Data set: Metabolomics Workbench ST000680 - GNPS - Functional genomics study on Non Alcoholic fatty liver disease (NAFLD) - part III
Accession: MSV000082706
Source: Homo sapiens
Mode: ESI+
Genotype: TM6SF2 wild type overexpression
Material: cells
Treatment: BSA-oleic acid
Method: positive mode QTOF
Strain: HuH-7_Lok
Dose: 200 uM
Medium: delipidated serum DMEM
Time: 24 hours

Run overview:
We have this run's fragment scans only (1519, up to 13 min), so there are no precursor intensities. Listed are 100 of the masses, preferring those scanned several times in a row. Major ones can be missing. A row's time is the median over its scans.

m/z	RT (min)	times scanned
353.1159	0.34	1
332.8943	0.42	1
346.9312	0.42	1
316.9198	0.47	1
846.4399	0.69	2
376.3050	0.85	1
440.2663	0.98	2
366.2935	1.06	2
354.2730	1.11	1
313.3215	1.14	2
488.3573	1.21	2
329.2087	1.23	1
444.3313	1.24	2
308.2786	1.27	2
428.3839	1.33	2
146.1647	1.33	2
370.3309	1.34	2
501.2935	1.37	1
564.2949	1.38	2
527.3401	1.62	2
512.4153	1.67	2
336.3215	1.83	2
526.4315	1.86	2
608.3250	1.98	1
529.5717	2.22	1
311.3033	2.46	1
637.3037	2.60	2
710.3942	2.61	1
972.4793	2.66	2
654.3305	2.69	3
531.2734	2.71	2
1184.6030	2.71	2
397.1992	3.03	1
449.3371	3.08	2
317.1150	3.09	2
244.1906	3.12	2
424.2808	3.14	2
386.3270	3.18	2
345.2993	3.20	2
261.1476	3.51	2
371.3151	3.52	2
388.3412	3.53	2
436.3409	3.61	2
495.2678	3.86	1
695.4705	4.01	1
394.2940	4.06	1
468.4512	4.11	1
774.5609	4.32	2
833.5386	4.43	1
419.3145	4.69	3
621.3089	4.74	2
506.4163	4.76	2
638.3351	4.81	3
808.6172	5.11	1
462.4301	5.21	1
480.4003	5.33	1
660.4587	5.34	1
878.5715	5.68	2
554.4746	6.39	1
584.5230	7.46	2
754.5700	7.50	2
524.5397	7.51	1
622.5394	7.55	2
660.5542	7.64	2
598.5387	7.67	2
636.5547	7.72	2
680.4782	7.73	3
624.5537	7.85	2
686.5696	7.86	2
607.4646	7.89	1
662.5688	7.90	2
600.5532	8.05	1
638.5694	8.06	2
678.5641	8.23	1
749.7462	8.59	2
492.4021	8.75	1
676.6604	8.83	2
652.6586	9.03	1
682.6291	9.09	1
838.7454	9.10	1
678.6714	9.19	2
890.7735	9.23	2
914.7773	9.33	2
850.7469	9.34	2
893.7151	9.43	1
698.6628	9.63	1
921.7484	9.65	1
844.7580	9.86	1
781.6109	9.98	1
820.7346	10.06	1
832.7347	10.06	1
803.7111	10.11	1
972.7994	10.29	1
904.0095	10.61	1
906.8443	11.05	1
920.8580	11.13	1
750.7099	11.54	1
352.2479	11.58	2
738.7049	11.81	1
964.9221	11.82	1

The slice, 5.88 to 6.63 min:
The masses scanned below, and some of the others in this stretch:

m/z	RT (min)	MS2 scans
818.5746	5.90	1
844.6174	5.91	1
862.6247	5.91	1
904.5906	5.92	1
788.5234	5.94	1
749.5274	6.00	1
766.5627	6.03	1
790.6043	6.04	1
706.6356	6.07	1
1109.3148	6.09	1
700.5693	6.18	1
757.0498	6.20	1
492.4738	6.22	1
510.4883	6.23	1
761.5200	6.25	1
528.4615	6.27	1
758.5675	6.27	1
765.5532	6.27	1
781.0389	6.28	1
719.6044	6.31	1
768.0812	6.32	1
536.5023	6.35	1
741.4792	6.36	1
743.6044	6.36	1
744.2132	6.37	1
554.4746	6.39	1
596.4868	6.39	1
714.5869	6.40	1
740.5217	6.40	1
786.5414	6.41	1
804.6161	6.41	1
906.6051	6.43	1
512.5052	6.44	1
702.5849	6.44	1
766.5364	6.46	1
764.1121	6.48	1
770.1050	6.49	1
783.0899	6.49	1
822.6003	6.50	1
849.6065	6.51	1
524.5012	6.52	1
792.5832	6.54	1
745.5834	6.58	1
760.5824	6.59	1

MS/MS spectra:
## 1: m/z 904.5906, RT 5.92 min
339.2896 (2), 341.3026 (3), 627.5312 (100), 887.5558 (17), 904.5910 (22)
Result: Likely formula C47H83O13P ([M+NH4]+, ion C47H87NO13P+). Likely class: Glycerophospholipids.

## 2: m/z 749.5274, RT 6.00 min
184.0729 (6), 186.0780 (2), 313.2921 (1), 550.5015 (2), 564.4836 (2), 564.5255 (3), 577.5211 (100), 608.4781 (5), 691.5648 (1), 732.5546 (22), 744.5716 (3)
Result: Likely formula C40H77O10P ([M+H]+, ion C40H78O10P+). Likely class: Glycerophospholipids.

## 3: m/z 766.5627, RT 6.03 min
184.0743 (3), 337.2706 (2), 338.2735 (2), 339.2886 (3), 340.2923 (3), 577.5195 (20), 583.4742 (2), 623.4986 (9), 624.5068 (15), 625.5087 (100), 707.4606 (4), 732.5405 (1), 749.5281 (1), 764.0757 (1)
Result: Peaks explained: 623.4986 C34H72O7P+, 577.5195 C37H69O4+. Composition C40H81NO10P+; not identified further.

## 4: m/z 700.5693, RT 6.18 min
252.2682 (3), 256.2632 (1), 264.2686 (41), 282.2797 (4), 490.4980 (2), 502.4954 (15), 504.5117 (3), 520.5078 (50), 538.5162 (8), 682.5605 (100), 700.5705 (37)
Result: Assigned ions: 682.5605 C40H76NO7+, 520.5078 C34H66NO2+. hexosylceramide; HexCer 18:1;O2/16:0; C40H77NO8; [M+H]+.

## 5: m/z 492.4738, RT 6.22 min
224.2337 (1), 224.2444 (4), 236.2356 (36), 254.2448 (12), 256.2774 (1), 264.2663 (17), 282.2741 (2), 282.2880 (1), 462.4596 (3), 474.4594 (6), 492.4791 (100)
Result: Tentative composition C32H62NO2+. This ion alone may not settle the call.

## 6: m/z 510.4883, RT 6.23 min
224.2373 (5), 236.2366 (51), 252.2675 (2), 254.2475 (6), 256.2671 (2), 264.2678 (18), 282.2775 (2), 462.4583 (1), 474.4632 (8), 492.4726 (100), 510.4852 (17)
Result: Fragment formulas: 264.2678 C18H34N+, 254.2475 C16H32NO+, 236.2366 C16H30N+, 224.2373 C15H30N+. Composition C32H64NO3+; not identified further.

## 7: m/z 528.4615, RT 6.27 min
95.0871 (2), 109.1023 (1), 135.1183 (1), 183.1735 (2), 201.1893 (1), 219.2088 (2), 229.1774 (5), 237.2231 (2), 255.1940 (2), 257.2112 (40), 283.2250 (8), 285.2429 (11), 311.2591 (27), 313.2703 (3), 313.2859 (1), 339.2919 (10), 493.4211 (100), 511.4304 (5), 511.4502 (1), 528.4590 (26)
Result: Fragment formulas: 311.2591 C19H35O3+, 285.2429 C17H33O3+, 283.2250 C17H31O3+, 257.2112 C15H29O3+. DG 12:0_16:1, C31H58O5, [M+NH4]+; diacylglycerol by its class-specific fragments.

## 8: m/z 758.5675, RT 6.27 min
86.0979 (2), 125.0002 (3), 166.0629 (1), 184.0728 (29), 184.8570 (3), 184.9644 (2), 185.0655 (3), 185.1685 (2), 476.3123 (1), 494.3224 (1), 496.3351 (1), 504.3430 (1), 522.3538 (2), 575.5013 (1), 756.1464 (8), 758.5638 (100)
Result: Assigned product ions: 522.3538 C26H53NO7P+, 494.3224 C24H49NO7P+, 184.0728 C5H15NO4P+, 125.0002 C2H6O4P+. Level 3: PC 34:2 | C42H80NO8P | [M+H]+.

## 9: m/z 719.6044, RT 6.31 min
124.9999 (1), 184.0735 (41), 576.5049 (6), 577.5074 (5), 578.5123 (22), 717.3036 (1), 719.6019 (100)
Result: Fragments are those of a sphingomyelin. Mass fits SM 35:0;O2, C40H83N2O6P, as [M+H]+.

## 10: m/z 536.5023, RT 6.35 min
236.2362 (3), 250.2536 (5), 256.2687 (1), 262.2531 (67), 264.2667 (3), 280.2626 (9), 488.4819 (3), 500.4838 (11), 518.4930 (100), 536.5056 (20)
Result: Assigned ions: 518.4930 C34H64NO2+, 500.4838 C34H62NO+, 280.2626 C18H34NO+, 262.2531 C18H32N+. Likely formula C34H65NO3 ([M+H]+, ion C34H66NO3+). Likely class: Sphingolipids.

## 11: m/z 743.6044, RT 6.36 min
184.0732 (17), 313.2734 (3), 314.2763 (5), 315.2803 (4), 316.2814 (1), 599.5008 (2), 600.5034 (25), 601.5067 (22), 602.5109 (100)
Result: Likely the lipid SM 37:2;O2 (C42H83N2O6P, [M+H]+). This scan alone may not settle the call.

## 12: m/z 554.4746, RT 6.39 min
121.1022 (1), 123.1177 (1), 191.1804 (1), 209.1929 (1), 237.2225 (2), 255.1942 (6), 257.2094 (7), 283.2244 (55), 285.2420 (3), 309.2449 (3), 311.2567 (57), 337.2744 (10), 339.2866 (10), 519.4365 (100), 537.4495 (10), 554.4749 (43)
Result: Fragment formulas: 537.4495 C33H61O5+, 337.2744 C21H37O3+, 311.2567 C19H35O3+, 255.1942 C15H27O3+. Lipid: DG 14:1_16:1 (C33H60O5, [M+NH4]+). Chain lengths come from the fragments; sn-positions and double-bond positions are open.

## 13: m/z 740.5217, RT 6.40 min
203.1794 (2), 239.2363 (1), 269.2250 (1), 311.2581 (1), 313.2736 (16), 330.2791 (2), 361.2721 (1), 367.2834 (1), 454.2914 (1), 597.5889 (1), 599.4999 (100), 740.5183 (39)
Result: Fragment formulas: 599.4999 C39H67O4+, 313.2736 C19H37O3+. Level 3: PE 36:4 | C41H74NO8P | [M+H]+.

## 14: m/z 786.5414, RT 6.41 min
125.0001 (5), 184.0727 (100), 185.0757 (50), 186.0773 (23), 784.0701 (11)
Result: Tentative composition C42H78N2O9P+. The selected precursor is its M+1 isotope peak.

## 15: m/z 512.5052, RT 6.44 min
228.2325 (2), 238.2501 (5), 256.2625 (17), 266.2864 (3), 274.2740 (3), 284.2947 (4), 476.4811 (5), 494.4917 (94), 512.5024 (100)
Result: Assigned ions: 494.4917 C32H64NO2+, 476.4811 C32H62NO+, 256.2625 C16H34NO+. [M+H]+ of Cer 32:0;O2, C32H65NO3.

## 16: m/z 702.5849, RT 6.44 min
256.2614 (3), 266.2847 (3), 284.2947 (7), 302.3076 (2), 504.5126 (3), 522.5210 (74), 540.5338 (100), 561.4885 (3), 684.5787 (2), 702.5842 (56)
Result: The precursor loses C6H10O5 (an anhydrohexose) to 540.5338, C6H12O6 (a hexose) to 522.5210. [M+H]+ of C40H79NO8. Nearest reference: HexCer 34:0;O2; the fit is partial. Only the total of carbons and double bonds is known.

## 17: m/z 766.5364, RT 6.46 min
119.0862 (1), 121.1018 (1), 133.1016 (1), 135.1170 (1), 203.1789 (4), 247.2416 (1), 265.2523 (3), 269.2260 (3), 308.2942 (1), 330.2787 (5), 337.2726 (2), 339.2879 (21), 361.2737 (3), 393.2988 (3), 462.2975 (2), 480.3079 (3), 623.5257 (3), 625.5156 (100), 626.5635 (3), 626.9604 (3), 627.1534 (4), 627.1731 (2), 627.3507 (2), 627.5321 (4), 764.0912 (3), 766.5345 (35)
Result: Fragments: 339.2879 C21H39O3+, 330.2787 C22H36NO+. phosphatidylethanolamine; PE 38:5; C43H76NO8P; [M+H]+.

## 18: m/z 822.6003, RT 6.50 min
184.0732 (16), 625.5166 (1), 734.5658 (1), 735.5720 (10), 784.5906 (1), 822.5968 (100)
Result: Composition C47H85NO8P+; not identified further. Likely class: Glycerophospholipids.

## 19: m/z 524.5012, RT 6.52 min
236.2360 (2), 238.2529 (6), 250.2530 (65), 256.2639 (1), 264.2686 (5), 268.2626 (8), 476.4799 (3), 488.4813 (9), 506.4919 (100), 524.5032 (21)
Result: Mass differences fit H2O to 506.4919. Tentatively the lipid Cer 33:1;O2 (C33H65NO3, [M+H]+).

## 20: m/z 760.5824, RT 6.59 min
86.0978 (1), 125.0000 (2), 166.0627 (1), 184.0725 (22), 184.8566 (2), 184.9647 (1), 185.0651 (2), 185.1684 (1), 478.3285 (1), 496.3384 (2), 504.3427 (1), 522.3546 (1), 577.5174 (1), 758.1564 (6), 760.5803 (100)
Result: Assigned ions: 522.3546 C26H53NO7P+, 496.3384 C24H51NO7P+, 184.0725 C5H15NO4P+, 125.0000 C2H6O4P+. phosphatidylcholine; PC 34:1; C42H82NO8P; [M+H]+. Sum composition; the individual chains are not resolved.

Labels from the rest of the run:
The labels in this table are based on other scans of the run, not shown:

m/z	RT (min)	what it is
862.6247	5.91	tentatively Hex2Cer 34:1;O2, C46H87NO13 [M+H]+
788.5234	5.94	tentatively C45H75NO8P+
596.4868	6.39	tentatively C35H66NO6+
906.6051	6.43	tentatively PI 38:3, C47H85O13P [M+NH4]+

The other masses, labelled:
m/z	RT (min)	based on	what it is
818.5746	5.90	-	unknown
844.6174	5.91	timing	probably [M+H-H2O]+ of the molecule that gives 862.6247 (tentatively Hex2Cer 34:1;O2)
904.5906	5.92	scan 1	probably C47H83O13P [M+NH4]+
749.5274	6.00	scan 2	probably C40H77O10P [M+H]+
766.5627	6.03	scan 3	probably C40H81NO10P+
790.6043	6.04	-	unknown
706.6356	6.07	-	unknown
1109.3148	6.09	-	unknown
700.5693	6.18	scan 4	HexCer 18:1;O2/16:0, C40H77NO8 [M+H]+
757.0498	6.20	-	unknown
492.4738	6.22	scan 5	tentatively C32H62NO2+
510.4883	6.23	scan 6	probably C32H64NO3+
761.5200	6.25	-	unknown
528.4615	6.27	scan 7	DG 12:0_16:1, C31H58O5 [M+NH4]+
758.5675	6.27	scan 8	PC 34:2, C42H80NO8P [M+H]+
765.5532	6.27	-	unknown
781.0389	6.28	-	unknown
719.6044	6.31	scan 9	SM 35:0;O2, C40H83N2O6P [M+H]+
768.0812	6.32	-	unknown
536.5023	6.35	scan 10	probably C34H65NO3 [M+H]+
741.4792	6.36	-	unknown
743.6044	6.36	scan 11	likely SM 37:2;O2, C42H83N2O6P [M+H]+
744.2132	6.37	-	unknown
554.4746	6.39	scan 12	DG 14:1_16:1, C33H60O5 [M+NH4]+
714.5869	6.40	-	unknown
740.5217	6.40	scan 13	PE 36:4, C41H74NO8P [M+H]+
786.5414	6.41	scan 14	perhaps an isotope peak of C42H78N2O9P+
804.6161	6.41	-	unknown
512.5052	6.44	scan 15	Cer 32:0;O2, C32H65NO3 [M+H]+
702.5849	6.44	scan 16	tentatively HexCer 34:0;O2 or an isomer, C40H79NO8 [M+H]+
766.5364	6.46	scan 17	PE 38:5, C43H76NO8P [M+H]+
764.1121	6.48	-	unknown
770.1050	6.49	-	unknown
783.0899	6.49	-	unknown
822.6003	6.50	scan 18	C47H85NO8P+
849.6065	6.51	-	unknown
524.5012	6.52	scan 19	tentatively Cer 33:1;O2, C33H65NO3 [M+H]+
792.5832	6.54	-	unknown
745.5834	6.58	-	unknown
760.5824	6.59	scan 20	PC 34:1, C42H82NO8P [M+H]+

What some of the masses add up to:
- At 5.91 min, 2 masses probably come from one molecule, tentatively Hex2Cer 34:1;O2 (C46H87NO13): 862.6247 [M+H]+ and 844.6174 [M+H-H2O]+.